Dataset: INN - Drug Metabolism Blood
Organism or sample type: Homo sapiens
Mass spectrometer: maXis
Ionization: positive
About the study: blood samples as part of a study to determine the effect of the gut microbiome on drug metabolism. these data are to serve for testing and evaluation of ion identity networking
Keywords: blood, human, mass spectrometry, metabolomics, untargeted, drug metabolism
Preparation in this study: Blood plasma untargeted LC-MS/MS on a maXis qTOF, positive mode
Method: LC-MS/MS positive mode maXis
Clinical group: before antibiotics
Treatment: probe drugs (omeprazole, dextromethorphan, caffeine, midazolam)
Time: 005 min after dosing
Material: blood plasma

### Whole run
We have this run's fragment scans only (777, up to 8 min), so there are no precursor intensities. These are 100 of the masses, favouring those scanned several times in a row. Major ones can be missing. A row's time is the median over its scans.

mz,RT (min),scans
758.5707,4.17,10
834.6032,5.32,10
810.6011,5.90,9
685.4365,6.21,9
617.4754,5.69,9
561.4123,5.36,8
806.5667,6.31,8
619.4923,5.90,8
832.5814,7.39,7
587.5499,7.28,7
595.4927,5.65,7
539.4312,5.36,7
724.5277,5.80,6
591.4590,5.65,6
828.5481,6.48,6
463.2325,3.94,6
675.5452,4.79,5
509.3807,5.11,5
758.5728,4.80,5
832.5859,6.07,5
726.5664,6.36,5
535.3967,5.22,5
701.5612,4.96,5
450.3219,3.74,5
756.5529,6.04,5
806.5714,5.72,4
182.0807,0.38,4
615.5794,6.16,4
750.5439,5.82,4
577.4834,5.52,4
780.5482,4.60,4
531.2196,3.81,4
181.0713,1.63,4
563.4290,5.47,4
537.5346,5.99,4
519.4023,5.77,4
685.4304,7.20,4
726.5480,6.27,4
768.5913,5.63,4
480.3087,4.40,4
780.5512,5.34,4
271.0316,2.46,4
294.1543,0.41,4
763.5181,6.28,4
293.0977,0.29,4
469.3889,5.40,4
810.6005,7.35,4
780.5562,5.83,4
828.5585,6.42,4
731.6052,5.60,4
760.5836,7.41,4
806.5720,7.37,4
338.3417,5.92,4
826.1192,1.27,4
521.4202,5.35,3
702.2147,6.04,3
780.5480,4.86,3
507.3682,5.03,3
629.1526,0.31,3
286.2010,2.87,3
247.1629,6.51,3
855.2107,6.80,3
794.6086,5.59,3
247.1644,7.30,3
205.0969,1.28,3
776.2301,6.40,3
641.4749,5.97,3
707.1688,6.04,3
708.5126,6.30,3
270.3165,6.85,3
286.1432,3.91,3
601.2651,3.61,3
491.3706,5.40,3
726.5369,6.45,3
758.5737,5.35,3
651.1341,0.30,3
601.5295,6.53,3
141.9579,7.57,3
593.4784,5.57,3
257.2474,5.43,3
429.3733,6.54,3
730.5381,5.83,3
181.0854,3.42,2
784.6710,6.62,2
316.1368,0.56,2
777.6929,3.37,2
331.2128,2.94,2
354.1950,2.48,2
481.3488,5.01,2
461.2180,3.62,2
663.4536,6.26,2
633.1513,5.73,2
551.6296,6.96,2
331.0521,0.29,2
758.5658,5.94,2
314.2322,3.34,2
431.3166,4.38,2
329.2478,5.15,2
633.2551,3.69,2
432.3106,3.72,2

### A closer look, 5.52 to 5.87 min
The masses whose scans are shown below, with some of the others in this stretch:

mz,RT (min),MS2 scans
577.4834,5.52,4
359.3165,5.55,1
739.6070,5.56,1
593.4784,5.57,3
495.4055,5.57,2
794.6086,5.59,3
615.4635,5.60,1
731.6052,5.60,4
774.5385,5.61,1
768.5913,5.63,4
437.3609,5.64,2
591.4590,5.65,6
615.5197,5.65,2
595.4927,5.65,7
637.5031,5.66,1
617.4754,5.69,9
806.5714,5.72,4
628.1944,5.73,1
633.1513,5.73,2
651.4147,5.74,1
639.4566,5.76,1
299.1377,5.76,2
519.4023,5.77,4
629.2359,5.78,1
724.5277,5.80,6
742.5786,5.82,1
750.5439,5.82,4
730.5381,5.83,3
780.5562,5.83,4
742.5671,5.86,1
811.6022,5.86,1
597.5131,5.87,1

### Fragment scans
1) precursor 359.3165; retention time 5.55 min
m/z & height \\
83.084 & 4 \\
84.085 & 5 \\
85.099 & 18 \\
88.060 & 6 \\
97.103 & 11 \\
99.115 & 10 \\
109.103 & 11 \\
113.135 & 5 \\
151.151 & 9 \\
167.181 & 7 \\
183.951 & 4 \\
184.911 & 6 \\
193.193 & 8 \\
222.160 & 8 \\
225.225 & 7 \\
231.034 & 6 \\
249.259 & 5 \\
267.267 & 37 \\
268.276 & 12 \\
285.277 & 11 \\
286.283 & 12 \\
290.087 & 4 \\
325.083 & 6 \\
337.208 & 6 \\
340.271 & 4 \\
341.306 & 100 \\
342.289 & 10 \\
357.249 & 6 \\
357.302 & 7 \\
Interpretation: Tentatively the lipid MG 18:0 (C21H42O4, [M+H]+).
Peak formulas, by exact mass:
341.306 C21H41O3+ (H2O lost)
285.277 C18H37O2+ (C3H6O2 lost)
267.267 C18H35O+ (C3H8O3 lost)
249.259 C18H33+
193.193 C14H25+
167.181 C12H23+ (C9H20O4 lost)
109.103 C8H13+
99.115 C7H15+
97.103 C7H13+
85.099 C6H13+
83.084 C6H11+

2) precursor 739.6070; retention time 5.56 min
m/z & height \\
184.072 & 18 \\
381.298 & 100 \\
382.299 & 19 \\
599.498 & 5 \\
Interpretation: Appears at about the same time as scan 1, and together they fit one molecule, C21H42O4, as [M+H]+ there and [2M+Na]+ here. That would make the ion C42H84NaO8+.

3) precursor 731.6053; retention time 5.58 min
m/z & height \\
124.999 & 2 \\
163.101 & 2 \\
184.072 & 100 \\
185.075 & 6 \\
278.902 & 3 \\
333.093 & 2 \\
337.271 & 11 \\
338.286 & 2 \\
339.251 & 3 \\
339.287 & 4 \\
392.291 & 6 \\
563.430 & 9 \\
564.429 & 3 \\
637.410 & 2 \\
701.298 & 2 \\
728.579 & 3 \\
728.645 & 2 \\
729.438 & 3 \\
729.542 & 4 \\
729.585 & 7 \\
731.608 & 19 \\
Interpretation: [M+H]+ of SM 36:1;O2, C41H83N2O6P (rule-based lipid annotation). Only the total of carbons and double bonds is known.
Peak formulas, by exact mass:
731.608 C41H84N2O6P+ (precursor)
184.072 C5H15NO4P+

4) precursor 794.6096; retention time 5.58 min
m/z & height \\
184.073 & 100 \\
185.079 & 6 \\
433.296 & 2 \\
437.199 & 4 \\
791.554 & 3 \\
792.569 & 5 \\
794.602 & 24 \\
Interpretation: [M+H]+ of PC O-38:5, C46H84NO7P (rule-based lipid annotation).
Peak formulas, by exact mass:
794.602 C46H85NO7P+ (precursor)
184.073 C5H15NO4P+

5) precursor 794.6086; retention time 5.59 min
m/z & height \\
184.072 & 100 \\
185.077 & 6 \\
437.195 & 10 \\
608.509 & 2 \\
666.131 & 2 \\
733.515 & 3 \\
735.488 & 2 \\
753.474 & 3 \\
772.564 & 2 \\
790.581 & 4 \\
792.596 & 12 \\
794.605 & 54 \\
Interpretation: Level 3: PC O-38:5 | C46H84NO7P | [M+H]+. Sum composition; the individual chains are not resolved.
Peak formulas, by exact mass:
794.605 C46H85NO7P+ (precursor)
184.072 C5H15NO4P+

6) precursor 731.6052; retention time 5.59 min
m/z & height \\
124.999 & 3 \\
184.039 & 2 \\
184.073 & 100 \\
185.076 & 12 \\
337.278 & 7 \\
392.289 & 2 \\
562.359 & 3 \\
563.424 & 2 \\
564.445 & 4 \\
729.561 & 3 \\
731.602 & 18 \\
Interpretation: [M+H]+ of SM 36:1;O2, C41H83N2O6P (rule-based lipid annotation). Sum composition; the individual chains are not resolved.
Peak formulas, by exact mass:
731.602 C41H84N2O6P+ (precursor)
184.073 C5H15NO4P+

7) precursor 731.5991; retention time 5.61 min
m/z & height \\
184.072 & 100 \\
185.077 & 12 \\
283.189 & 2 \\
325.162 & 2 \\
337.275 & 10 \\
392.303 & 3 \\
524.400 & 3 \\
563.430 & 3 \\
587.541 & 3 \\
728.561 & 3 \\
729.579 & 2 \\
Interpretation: Tentative composition C41H84N2O6P+. This scan alone may not settle the call.
Peak formulas, by exact mass:
184.072 C5H15NO4P+

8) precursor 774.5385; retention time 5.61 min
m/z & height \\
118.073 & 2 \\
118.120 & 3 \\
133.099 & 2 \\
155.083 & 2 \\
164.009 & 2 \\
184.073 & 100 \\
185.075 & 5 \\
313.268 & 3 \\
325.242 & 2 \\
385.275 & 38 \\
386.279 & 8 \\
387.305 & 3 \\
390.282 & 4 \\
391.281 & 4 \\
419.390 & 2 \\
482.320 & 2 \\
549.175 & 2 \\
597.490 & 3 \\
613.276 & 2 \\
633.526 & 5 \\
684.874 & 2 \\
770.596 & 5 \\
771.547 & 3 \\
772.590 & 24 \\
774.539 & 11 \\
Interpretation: Tentative composition C45H77NO7P+.
Peak formulas, by exact mass:
774.539 C45H77NO7P+ (precursor)
633.526 C43H69O3+ (C2H8NO4P lost)
184.073 C5H15NO4P+

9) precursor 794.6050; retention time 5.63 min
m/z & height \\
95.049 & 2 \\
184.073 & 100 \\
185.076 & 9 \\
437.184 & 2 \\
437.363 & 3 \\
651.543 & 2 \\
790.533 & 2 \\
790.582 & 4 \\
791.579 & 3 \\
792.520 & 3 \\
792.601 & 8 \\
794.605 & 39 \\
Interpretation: Level 3: PC O-38:5 | C46H84NO7P | [M+H]+.
Peak formulas, by exact mass:
794.605 C46H85NO7P+ (precursor)
184.073 C5H15NO4P+

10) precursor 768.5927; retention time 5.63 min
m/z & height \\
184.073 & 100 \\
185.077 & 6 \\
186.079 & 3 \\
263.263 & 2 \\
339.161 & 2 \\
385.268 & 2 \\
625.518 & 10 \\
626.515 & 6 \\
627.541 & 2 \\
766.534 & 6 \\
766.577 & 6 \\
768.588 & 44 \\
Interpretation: [M+H]+ of PC O-36:4, C44H82NO7P (rule-based lipid annotation).
Peak formulas, by exact mass:
768.588 C44H83NO7P+ (precursor)
626.515 C33H73NO7P+ (C11H10 lost)
184.073 C5H15NO4P+

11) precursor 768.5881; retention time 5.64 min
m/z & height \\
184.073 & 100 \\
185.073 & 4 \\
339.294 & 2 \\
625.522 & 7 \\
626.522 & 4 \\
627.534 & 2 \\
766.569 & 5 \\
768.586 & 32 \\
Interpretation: ether phosphatidylcholine; PC O-36:4; C44H82NO7P; [M+H]+. Sum composition; the individual chains are not resolved.
Peak formulas, by exact mass:
768.586 C44H83NO7P+ (precursor)
184.073 C5H15NO4P+

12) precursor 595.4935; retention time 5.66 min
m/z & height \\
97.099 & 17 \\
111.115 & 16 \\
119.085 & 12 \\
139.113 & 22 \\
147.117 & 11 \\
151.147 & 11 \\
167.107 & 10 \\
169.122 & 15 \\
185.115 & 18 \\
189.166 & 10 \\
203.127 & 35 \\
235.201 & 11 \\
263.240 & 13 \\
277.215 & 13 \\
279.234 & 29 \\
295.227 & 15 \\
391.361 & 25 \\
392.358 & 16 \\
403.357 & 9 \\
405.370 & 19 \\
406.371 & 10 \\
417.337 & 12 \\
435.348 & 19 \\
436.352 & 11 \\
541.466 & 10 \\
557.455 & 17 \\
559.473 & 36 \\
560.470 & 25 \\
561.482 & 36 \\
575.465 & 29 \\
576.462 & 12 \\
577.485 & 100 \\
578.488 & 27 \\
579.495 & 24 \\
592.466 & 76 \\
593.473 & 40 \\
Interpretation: Tentative composition C36H67O6+.
Peak formulas, by exact mass:
577.485 C36H65O5+ (H2O lost)
559.473 C36H63O4+ (2 H2O lost)
541.466 C36H61O3+ (3 H2O lost)
435.348 C27H47O4+ (C9H20O2 lost)
405.370 C27H49O2+ (C9H18O4 lost)
403.357 C27H47O2+ (C9H20O4 lost)
391.361 C26H47O2+
295.227 C18H31O3+
279.234 C18H31O2+
277.215 C18H29O2+
263.240 C18H31O+
203.127 C10H19O4+
169.122 C10H17O2+
167.107 C10H15O2+
151.147 C11H19+
147.117 C11H15+
139.113 C9H15O+
119.085 C9H11+

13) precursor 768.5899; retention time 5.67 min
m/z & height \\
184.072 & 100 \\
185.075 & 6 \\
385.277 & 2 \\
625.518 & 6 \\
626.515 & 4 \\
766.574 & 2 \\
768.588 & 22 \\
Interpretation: Level 3: PC O-36:4 | C44H82NO7P | [M+H]+. Only the total of carbons and double bonds is known.
Peak formulas, by exact mass:
768.588 C44H83NO7P+ (precursor)
626.515 C33H73NO7P+ (C11H10 lost)
184.072 C5H15NO4P+

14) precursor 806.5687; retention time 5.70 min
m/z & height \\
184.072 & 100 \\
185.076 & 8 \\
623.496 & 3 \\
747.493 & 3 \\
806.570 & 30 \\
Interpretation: Likely formula C46H80NO8P ([M+H]+, ion C46H81NO8P+).
Peak formulas, by exact mass:
806.570 C46H81NO8P+ (precursor)
184.072 C5H15NO4P+

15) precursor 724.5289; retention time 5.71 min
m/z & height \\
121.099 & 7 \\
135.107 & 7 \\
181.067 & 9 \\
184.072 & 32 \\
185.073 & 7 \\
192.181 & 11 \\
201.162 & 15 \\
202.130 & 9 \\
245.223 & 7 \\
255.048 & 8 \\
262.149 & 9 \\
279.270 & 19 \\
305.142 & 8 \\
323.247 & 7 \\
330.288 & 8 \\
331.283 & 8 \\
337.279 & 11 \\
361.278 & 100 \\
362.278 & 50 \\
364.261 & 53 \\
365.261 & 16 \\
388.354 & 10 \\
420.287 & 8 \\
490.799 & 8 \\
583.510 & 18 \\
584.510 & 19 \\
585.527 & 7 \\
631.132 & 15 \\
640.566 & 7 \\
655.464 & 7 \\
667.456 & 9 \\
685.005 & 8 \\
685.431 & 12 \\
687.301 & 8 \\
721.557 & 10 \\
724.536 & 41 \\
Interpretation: Composition C41H75NO7P+; not identified further. Likely class: Glycerophospholipids.
Peak formulas, by exact mass:
655.464 C37H68O7P+ (C4H7N lost)
585.527 C39H69O3+ (C2H6NO4P lost)
583.510 C39H67O3+ (C2H8NO4P lost)
420.287 C21H43NO5P+
362.278 C19H41NO3P+
331.283 C19H39O4+
279.270 C19H35O+
201.162 C15H21+
184.072 C5H15NO4P+
181.067 C13H9O+

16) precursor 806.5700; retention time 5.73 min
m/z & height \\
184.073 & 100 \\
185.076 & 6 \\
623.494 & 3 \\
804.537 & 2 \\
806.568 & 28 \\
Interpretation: [M+H]+ of PC 38:6, C46H80NO8P (rule-based lipid annotation). Sum composition; the individual chains are not resolved.
Peak formulas, by exact mass:
806.568 C46H81NO8P+ (precursor)
184.073 C5H15NO4P+

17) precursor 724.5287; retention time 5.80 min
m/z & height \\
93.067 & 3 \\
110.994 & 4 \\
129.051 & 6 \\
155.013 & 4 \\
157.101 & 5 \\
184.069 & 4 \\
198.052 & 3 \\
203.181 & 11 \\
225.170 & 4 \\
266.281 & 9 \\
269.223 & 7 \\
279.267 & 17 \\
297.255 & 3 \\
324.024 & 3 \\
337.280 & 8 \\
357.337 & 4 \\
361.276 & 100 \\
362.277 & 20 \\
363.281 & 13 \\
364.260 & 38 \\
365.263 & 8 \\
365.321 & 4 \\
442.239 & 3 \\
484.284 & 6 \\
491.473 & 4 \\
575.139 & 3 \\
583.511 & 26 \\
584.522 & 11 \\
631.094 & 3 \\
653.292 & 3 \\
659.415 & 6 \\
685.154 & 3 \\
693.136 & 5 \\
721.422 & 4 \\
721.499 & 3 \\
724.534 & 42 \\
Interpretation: Likely formula C41H74NO7P ([M+H]+, ion C41H75NO7P+).
Peak formulas, by exact mass:
724.534 C41H75NO7P+ (precursor)
583.511 C39H67O3+ (C2H8NO4P lost)
484.284 C25H43NO6P+
361.276 C23H37O3+
279.267 C19H35O+
269.223 C20H29+
266.281 C18H36N+
203.181 C15H23+
157.101 C12H13+

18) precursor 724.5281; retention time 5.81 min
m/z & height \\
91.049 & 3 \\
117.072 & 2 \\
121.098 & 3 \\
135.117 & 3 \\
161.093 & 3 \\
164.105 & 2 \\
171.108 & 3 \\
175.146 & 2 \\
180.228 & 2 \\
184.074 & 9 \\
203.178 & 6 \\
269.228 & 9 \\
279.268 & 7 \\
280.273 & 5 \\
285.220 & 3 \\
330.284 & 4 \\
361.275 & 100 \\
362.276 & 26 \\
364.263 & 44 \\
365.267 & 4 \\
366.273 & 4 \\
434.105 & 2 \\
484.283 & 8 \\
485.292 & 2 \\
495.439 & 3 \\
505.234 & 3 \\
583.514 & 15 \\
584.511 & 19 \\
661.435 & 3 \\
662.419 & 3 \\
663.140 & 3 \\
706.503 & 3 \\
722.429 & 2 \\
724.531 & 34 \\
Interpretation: Composition C41H75NO7P+; not identified further.
Peak formulas, by exact mass:
724.531 C41H75NO7P+ (precursor)
584.511 C35H71NO3P+ (C6H4O4 lost)
583.514 C39H67O3+ (C2H8NO4P lost)
484.283 C25H43NO6P+
366.273 C18H41NO4P+
361.275 C23H37O3+
279.268 C19H35O+
269.228 C20H29+
203.178 C15H23+

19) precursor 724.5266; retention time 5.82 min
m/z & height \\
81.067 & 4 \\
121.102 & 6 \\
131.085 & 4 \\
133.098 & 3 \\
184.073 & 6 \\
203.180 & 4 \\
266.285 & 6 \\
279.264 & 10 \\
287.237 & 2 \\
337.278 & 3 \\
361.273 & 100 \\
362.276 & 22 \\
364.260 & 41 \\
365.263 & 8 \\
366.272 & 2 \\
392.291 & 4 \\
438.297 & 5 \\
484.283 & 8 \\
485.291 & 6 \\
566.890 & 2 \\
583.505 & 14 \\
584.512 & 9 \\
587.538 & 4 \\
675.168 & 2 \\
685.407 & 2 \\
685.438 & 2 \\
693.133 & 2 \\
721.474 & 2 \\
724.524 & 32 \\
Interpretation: Composition C41H75NO7P+; not identified further.
Peak formulas, by exact mass:
724.524 C41H75NO7P+ (precursor)
584.512 C35H71NO3P+ (C6H4O4 lost)
583.505 C39H67O3+ (C2H8NO4P lost)
484.283 C25H43NO6P+
438.297 C21H45NO6P+
361.273 C23H37O3+
266.285 C18H36N+
184.073 C5H15NO4P+
131.085 C10H11+
121.102 C9H13+

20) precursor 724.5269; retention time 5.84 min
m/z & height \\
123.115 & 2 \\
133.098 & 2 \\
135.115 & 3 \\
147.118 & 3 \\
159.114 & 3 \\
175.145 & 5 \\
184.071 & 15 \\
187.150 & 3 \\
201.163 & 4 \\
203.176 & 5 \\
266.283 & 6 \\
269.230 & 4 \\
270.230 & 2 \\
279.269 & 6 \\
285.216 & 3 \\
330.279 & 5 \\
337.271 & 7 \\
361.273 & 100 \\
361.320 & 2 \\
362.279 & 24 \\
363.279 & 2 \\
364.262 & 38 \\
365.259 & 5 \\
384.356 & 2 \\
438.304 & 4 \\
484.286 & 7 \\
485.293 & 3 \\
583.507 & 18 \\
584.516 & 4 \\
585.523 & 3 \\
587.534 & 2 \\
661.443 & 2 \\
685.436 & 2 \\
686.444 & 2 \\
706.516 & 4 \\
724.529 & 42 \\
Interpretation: Composition C41H75NO7P+; not identified further.
Peak formulas, by exact mass:
724.529 C41H75NO7P+ (precursor)
583.507 C39H67O3+ (C2H8NO4P lost)
484.286 C25H43NO6P+
361.273 C23H37O3+
337.271 C21H37O3+
330.279 C22H36NO+
279.269 C19H35O+
266.283 C18H36N+

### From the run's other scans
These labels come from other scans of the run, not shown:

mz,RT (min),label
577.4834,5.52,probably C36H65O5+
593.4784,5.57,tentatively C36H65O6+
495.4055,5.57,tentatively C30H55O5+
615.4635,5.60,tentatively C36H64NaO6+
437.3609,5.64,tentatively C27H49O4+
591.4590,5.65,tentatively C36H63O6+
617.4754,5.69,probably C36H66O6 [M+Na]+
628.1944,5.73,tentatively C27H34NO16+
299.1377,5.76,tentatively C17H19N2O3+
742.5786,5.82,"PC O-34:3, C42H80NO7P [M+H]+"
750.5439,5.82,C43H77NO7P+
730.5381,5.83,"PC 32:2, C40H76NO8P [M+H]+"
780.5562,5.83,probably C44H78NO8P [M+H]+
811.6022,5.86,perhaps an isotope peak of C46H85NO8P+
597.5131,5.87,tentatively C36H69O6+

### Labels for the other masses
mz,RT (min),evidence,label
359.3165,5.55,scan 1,"tentatively MG 18:0, C21H42O4 [M+H]+"
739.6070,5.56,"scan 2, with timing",probably [2M+Na]+ of the molecule that gives 359.3165 (tentatively MG 18:0)
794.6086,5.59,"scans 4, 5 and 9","PC O-38:5, C46H84NO7P [M+H]+"
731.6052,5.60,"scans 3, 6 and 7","SM 36:1;O2, C41H83N2O6P [M+H]+"
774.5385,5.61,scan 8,tentatively C45H77NO7P+
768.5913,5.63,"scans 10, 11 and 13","PC O-36:4, C44H82NO7P [M+H]+"
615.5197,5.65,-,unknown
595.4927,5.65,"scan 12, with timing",probably [M+H]+ of the molecule that gives 617.4754 (C36H66O6)
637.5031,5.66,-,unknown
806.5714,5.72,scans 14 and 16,"PC 38:6, C46H80NO8P [M+H]+"
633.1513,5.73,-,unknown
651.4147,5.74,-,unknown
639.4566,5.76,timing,probably [M+2Na-H]+ of the molecule that gives 617.4754 (C36H66O6)
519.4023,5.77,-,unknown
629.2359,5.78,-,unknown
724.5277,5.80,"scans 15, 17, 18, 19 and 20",probably C41H74NO7P [M+H]+
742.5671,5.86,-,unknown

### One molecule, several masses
- At 5.55 min, 2 masses probably come from one molecule, tentatively MG 18:0 (C21H42O4): 359.3165 [M+H]+ and 739.6070 [2M+Na]+.
- At 5.69 min, 3 masses probably come from one molecule, C36H66O6: 617.4754 [M+Na]+, 595.4927 [M+H]+ and 639.4566 [M+2Na-H]+.